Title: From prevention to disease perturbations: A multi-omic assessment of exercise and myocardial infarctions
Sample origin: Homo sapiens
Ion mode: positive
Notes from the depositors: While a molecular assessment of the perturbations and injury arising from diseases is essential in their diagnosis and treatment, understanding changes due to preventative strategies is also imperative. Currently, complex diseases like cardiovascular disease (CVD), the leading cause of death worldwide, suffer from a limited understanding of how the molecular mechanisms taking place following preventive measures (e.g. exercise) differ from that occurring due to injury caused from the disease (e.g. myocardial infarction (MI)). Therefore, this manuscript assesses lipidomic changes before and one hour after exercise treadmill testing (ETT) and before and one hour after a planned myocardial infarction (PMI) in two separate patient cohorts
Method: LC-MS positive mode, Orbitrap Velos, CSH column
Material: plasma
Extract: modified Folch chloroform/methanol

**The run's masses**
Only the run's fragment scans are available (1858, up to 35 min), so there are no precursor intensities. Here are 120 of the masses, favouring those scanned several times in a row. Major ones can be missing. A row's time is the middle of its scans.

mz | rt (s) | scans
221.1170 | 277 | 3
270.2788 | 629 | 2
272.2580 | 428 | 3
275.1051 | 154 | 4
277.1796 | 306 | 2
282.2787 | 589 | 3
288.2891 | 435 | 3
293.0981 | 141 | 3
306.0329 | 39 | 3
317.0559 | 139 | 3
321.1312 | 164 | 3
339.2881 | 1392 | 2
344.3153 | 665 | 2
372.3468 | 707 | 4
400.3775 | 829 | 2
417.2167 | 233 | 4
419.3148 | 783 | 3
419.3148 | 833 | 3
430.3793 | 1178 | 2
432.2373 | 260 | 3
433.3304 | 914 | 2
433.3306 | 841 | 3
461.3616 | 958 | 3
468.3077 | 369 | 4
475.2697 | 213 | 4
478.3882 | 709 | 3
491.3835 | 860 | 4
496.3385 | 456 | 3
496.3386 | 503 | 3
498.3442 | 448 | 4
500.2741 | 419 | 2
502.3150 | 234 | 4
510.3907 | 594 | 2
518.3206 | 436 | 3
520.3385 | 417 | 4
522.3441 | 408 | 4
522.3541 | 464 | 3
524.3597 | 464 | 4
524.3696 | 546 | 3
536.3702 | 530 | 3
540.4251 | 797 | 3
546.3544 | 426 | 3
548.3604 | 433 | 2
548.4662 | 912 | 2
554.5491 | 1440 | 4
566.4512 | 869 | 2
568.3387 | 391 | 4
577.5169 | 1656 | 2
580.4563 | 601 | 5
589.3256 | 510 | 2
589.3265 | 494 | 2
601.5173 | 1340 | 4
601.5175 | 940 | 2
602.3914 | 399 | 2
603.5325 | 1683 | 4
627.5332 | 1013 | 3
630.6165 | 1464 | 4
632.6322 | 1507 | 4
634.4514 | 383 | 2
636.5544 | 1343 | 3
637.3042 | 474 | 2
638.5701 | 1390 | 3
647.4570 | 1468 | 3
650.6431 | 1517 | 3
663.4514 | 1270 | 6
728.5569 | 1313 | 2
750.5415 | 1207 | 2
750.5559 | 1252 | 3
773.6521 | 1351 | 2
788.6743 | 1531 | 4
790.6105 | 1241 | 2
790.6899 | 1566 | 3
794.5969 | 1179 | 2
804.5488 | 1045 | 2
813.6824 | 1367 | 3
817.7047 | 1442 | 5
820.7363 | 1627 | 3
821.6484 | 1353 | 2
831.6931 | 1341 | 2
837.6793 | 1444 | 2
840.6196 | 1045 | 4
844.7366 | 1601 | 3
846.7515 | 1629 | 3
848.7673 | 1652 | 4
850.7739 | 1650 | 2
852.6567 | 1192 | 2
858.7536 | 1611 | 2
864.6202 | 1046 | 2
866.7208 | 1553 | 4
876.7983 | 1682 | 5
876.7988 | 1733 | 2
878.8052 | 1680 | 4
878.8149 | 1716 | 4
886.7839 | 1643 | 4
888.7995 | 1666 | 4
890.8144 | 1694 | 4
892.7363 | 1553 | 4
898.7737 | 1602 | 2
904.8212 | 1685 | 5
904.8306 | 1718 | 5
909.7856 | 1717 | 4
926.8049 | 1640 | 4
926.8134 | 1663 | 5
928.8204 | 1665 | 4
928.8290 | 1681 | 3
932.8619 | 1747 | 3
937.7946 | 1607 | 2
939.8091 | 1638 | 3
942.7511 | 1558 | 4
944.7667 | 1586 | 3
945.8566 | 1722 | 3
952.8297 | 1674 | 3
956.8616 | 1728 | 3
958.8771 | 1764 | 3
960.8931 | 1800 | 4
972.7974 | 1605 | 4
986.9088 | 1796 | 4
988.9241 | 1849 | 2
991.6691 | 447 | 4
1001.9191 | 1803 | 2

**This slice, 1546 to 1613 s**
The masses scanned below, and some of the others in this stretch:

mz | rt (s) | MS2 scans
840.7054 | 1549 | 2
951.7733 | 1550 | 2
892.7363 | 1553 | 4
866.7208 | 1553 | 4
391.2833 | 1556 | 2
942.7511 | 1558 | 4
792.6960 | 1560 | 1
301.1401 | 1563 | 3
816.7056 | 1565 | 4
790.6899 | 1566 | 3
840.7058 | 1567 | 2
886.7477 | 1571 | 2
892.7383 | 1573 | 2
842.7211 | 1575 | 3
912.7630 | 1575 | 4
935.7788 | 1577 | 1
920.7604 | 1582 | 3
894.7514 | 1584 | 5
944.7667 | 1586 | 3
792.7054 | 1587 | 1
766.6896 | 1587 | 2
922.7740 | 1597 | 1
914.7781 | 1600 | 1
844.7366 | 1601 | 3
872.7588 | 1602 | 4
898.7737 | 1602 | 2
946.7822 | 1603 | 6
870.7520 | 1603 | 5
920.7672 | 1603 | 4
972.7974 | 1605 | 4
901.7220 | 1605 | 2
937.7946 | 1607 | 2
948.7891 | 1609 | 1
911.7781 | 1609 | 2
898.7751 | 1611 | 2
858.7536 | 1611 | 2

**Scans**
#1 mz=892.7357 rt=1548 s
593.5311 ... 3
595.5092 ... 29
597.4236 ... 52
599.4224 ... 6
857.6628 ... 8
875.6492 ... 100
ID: Tentative composition C57H98NO6+. Some main peaks are unassigned, so the spectrum may be mixed.

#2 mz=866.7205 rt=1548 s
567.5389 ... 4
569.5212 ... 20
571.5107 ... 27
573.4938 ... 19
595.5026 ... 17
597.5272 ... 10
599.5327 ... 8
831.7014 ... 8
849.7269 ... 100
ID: Composition C55H96NO6+; not identified further. A better scan would help confirm this.

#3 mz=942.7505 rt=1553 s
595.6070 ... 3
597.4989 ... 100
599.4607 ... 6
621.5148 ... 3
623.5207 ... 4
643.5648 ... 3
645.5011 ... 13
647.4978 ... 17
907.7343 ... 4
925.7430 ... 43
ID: Tentative composition C61H100NO6+. A better scan would help confirm this.

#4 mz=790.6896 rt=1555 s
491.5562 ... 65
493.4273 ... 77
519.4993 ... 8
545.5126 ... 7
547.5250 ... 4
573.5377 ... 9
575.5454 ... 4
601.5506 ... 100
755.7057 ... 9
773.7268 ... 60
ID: Composition C49H92NO6+; not identified further.

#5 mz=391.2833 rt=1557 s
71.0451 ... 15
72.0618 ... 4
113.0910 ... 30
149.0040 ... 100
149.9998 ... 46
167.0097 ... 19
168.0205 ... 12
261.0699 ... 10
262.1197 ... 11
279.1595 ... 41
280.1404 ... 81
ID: Tentative composition C24H39O4+. Some main peaks are unassigned, so the spectrum may be mixed.

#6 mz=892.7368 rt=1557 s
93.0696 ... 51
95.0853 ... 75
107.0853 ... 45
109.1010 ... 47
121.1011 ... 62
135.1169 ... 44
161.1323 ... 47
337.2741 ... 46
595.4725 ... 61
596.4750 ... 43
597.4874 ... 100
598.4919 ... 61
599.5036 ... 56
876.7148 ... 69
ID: [M+NH4]+ of TG 54:8, C57H94O6 (rule-based lipid annotation). Sum composition; the individual chains are not resolved.
Peaks:
599.5036: C39H67O4+
597.4874: C39H65O4+
595.4725: C39H63O4+
337.2741: C21H37O3+
161.1323: C12H17+
135.1169: C10H15+
121.1011: C9H13+
109.1010: C8H13+
107.0853: C8H11+
95.0853: C7H11+
93.0696: C7H9+

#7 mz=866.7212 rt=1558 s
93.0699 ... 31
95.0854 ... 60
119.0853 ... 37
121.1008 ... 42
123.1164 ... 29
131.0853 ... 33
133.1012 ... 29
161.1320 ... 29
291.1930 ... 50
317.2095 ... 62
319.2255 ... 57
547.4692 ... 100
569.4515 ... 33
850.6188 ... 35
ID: Tentative composition C55H96NO6+.
Peaks:
547.4692: C35H63O4+
319.2255: C20H31O3+
317.2095: C20H29O3+
161.1320: C12H17+
133.1012: C10H13+
131.0853: C10H11+
123.1164: C9H15+
121.1008: C9H13+
119.0853: C9H11+
95.0854: C7H11+
93.0699: C7H9+

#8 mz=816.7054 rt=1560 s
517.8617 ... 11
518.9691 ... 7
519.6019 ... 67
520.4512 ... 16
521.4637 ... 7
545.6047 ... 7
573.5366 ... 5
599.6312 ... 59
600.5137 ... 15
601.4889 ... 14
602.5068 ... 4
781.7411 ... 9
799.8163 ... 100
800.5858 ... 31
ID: Tentative composition C51H94NO6+. Some main peaks are unassigned, so the spectrum may be mixed.

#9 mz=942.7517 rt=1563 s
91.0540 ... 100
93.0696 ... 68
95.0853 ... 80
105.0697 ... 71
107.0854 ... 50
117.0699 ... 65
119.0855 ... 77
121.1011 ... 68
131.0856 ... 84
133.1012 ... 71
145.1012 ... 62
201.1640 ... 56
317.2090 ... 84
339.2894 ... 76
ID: Lipid: TG 58:11 (C61H96O6, [M+NH4]+).
Peaks:
339.2894: C21H39O3+
201.1640: C15H21+
145.1012: C11H13+
133.1012: C10H13+
131.0856: C10H11+
121.1011: C9H13+
119.0855: C9H11+
117.0699: C9H9+
107.0854: C8H11+
105.0697: C8H9+
95.0853: C7H11+
93.0696: C7H9+
91.0540: C7H7+

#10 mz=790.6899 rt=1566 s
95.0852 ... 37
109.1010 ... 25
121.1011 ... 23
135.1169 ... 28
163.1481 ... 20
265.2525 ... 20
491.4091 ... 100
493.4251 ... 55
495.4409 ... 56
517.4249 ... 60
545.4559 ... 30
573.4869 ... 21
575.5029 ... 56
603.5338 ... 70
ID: [M+NH4]+ of TG 46:3, C49H88O6 (rule-based lipid annotation).
Peaks:
603.5338: C39H71O4+
575.5029: C37H67O4+
573.4869: C37H65O4+
545.4559: C35H61O4+
517.4249: C33H57O4+
495.4409: C31H59O4+
493.4251: C31H57O4+
491.4091: C31H55O4+
265.2525: C18H33O+
163.1481: C12H19+
135.1169: C10H15+
121.1011: C9H13+
109.1010: C8H13+
95.0852: C7H11+

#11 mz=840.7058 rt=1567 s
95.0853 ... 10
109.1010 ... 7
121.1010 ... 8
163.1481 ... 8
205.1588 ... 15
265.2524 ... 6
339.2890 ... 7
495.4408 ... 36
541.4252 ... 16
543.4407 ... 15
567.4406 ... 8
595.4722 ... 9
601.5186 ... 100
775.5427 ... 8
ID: triacylglycerol; TG 50:6; C53H90O6; [M+NH4]+. Sum composition; the individual chains are not resolved.
Peaks:
601.5186: C39H69O4+
595.4722: C39H63O4+
567.4406: C37H59O4+
543.4407: C35H59O4+
541.4252: C35H57O4+
495.4408: C31H59O4+
339.2890: C21H39O3+
265.2524: C18H33O+
205.1588: C14H21O+
163.1481: C12H19+
121.1010: C9H13+
109.1010: C8H13+
95.0853: C7H11+

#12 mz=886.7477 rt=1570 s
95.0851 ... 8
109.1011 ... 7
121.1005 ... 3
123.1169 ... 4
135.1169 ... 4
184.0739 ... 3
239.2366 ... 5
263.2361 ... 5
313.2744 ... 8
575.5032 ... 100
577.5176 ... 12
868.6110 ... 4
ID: Ion C55H100NO7+, likely [M+NH4]+ of C55H96O7; structure open. (p = 0.89). Likely class: Glycerolipids.
Peaks:
577.5176: C37H69O4+
575.5032: C37H67O4+
313.2744: C19H37O3+
263.2361: C18H31O+
239.2366: C16H31O+
135.1169: C10H15+
123.1169: C9H15+
109.1011: C8H13+
95.0851: C7H11+

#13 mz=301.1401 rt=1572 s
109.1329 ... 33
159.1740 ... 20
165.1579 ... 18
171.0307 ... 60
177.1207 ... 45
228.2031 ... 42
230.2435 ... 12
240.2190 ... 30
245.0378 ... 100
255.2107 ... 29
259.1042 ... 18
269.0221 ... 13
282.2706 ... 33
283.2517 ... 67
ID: Tentative composition C16H22NaO4+. A better scan would help confirm this.

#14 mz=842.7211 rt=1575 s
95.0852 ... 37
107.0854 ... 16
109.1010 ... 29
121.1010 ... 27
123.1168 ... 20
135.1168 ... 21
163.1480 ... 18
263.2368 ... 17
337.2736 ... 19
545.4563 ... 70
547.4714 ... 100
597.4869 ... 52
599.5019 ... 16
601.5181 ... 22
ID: [M+NH4]+ of TG 50:5, C53H92O6 (rule-based lipid annotation).
Peaks:
601.5181: C39H69O4+
599.5019: C39H67O4+
597.4869: C39H65O4+
547.4714: C35H63O4+
545.4563: C35H61O4+
337.2736: C21H37O3+
263.2368: C18H31O+
163.1480: C12H19+
135.1168: C10H15+
123.1168: C9H15+
121.1010: C9H13+
109.1010: C8H13+
107.0854: C8H11+
95.0852: C7H11+

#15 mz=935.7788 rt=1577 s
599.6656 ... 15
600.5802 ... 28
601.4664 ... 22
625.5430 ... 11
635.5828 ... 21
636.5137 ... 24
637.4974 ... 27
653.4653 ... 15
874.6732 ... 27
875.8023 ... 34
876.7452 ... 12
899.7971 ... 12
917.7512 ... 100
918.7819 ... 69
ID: Tentative composition C59H103N2O6+. This ion alone may not settle the call.

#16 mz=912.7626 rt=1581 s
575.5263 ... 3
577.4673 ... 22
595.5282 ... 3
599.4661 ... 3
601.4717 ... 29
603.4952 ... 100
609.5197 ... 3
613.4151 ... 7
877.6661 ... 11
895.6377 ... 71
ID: Tentative composition C57H102NO7+. A better scan would help confirm this. (p = 0.83).
Peaks:
603.4952: C38H67O5+
601.4717: C37H63NO5+•
577.4673: C35H63NO5+•

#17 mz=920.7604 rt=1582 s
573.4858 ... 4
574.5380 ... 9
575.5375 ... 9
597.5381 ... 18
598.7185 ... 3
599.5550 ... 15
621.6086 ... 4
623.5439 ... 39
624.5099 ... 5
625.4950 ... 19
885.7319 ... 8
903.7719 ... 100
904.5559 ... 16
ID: Tentative composition C59H100NO6+. What was isolated is the M+2 isotope of that ion.

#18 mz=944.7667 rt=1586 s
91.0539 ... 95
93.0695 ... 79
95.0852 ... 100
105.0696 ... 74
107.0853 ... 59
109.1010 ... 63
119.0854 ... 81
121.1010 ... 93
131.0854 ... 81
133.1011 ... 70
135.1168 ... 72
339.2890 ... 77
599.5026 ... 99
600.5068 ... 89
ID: Ion C61H102NO6+, likely [M+NH4]+ of C61H98O6; structure open. (p = 0.98). Likely class: Glycerolipids.
Peaks:
599.5026: C39H67O4+
339.2890: C21H39O3+
135.1168: C10H15+
133.1011: C10H13+
131.0854: C10H11+
121.1010: C9H13+
119.0854: C9H11+
109.1010: C8H13+
107.0853: C8H11+
105.0696: C8H9+
95.0852: C7H11+
93.0695: C7H9+
91.0539: C7H7+

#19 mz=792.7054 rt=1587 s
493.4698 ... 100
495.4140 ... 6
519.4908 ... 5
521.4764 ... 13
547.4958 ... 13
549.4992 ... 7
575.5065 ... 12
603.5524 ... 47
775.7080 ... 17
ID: Tentative composition C49H94NO6+.

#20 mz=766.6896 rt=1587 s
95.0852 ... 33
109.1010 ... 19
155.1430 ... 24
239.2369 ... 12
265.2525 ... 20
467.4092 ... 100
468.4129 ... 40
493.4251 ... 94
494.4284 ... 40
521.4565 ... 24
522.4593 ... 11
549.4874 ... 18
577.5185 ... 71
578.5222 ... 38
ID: triacylglycerol; TG 44:1; C47H88O6; [M+NH4]+.
Peaks:
577.5185: C37H69O4+
549.4874: C35H65O4+
521.4565: C33H61O4+
493.4251: C31H57O4+
467.4092: C29H55O4+
265.2525: C18H33O+
239.2369: C16H31O+
155.1430: C10H19O+
109.1010: C8H13+
95.0852: C7H11+

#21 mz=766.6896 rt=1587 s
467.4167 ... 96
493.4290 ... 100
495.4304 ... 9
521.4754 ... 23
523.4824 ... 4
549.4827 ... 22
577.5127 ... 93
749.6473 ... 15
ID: Composition C47H92NO6+; not identified further. A better scan would help confirm this.

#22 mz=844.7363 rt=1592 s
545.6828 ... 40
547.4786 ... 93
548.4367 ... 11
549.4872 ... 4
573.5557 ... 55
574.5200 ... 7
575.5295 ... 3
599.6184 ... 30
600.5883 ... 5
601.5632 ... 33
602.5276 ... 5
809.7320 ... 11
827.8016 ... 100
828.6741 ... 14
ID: Composition C53H98NO6+; not identified further.

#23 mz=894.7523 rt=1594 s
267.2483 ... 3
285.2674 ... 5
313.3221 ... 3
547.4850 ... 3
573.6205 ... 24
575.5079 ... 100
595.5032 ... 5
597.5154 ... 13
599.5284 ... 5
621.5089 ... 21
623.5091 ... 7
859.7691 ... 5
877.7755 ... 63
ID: Composition C57H100NO6+; not identified further. (p = 1.00). Likely class: Glycerolipids.
Peaks:
621.5089: C38H69O6+
575.5079: C40H65NO+•

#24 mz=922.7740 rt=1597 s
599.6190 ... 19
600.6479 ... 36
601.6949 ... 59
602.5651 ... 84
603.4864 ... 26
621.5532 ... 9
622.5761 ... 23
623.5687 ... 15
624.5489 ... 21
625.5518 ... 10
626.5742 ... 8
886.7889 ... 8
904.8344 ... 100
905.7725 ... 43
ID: Tentative composition C59H102NO6+. What was isolated is the M+2 isotope of that ion.

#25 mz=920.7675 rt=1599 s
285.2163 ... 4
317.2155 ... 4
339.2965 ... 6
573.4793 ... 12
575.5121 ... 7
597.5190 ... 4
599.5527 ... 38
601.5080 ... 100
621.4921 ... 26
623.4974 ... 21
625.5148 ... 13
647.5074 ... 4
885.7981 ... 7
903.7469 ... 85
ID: Composition C59H102NO6+; not identified further. (p = 0.98). Likely class: Glycerolipids.
Peaks:
903.7469: C59H99O6+
601.5080: C38H67NO4+•
599.5527: C44H71+

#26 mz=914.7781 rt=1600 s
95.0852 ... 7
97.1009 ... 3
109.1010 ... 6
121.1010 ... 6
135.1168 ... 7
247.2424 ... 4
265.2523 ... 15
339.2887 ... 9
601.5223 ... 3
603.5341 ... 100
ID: Tentative composition C57H104NO7+.
Peaks:
603.5341: C39H71O4+
339.2887: C21H39O3+
265.2523: C18H33O+
247.2424: C18H31+
135.1168: C10H15+
121.1010: C9H13+
109.1010: C8H13+
95.0852: C7H11+

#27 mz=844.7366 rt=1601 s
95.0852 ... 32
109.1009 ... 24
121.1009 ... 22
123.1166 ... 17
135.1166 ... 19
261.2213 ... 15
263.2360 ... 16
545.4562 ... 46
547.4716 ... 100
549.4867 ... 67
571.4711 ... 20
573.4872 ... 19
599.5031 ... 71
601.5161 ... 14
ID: [M+NH4]+ of TG 50:4, C53H94O6 (rule-based lipid annotation).
Peaks:
601.5161: C39H69O4+
599.5031: C39H67O4+
573.4872: C37H65O4+
571.4711: C37H63O4+
549.4867: C35H65O4+
547.4716: C35H63O4+
545.4562: C35H61O4+
263.2360: C18H31O+
261.2213: C18H29O+
135.1166: C10H15+
123.1166: C9H15+
121.1009: C9H13+
109.1009: C8H13+
95.0852: C7H11+

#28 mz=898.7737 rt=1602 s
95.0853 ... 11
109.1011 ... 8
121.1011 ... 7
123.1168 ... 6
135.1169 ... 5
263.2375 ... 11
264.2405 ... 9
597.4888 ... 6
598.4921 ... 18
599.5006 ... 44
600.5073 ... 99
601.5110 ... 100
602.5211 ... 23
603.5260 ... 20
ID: Composition C57H102NO6+; not identified further. What was isolated is the M+2 isotope of that ion.

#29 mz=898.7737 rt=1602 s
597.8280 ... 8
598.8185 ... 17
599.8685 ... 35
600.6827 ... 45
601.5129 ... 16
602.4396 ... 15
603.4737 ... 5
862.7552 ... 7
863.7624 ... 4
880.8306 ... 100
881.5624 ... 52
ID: Composition C57H102NO6+; not identified further. What was isolated is the M+2 isotope of that ion.

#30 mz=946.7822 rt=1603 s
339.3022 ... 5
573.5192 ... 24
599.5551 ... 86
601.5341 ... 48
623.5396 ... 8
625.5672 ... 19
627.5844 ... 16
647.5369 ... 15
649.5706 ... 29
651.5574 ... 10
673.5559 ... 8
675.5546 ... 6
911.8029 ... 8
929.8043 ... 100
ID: Tentative composition C61H104NO6+. (p = 0.80). Likely class: Glycerolipids.
Peaks:
675.5546: C42H75O6+
673.5559: C46H73O3+
651.5574: C40H75O6+
647.5369: C44H71O3+
627.5844: C46H75+
623.5396: C42H71O3+
601.5341: C43H69O+
599.5551: C44H71+

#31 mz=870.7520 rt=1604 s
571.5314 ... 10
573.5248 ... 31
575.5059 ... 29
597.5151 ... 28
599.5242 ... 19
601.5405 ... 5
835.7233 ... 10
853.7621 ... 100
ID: Tentative composition C55H100NO6+.

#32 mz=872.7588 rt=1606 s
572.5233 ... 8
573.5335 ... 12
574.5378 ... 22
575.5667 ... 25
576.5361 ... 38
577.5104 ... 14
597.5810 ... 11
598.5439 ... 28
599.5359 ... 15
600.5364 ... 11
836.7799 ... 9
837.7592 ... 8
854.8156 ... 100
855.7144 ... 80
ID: Tentative composition C55H100NO6+. What was isolated is the M+2 isotope of that ion.

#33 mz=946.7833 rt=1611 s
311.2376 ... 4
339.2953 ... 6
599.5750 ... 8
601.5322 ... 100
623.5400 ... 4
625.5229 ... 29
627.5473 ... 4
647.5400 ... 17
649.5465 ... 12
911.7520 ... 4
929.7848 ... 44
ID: Tentative composition C61H104NO6+. (p = 0.90). Likely class: Glycerolipids.
Peaks:
929.7848: C61H103NO5+•
647.5400: C44H71O3+
625.5229: C44H67NO+•
601.5322: C43H69O+
599.5750: C41H75O2+

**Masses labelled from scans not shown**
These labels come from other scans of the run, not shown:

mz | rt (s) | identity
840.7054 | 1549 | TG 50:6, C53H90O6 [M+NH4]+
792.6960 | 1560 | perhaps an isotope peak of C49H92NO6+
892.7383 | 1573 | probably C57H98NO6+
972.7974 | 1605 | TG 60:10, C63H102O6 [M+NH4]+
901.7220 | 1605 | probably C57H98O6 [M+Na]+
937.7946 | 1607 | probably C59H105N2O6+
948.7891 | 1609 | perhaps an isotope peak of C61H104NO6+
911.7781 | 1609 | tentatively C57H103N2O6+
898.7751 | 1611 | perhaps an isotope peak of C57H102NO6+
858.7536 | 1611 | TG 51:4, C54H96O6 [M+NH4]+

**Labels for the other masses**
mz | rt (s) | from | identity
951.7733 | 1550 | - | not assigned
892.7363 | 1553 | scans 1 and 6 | TG 54:8, C57H94O6 [M+NH4]+
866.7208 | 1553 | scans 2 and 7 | probably C55H96NO6+
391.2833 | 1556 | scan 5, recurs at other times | tentatively C24H39O4+ (the spectrum may be mixed) (perhaps background, or a peak's tail)
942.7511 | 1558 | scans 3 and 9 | TG 58:11, C61H96O6 [M+NH4]+
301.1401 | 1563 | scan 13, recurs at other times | tentatively C16H22NaO4+ (perhaps background, or a peak's tail)
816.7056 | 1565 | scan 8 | tentatively C51H94NO6+ (the spectrum may be mixed)
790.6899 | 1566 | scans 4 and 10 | TG 46:3, C49H88O6 [M+NH4]+
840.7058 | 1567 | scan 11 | TG 50:6, C53H90O6 [M+NH4]+
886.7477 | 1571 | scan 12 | probably C55H96O7 [M+NH4]+
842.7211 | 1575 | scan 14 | TG 50:5, C53H92O6 [M+NH4]+
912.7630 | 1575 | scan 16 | tentatively C57H102NO7+
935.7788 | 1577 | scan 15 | tentatively C59H103N2O6+
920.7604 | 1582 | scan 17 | perhaps an isotope peak of C59H100NO6+
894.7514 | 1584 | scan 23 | C57H100NO6+
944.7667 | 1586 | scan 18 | probably C61H98O6 [M+NH4]+
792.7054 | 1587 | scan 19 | tentatively C49H94NO6+
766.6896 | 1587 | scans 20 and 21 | TG 44:1, C47H88O6 [M+NH4]+
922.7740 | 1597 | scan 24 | perhaps an isotope peak of C59H102NO6+
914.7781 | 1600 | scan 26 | tentatively C57H104NO7+
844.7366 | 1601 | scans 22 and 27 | TG 50:4, C53H94O6 [M+NH4]+
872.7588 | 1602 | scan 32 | perhaps an isotope peak of C55H100NO6+
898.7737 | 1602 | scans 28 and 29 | perhaps an isotope peak of C57H102NO6+
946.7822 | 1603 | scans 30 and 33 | tentatively C61H104NO6+
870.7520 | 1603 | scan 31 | tentatively C55H100NO6+
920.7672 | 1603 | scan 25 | C59H102NO6+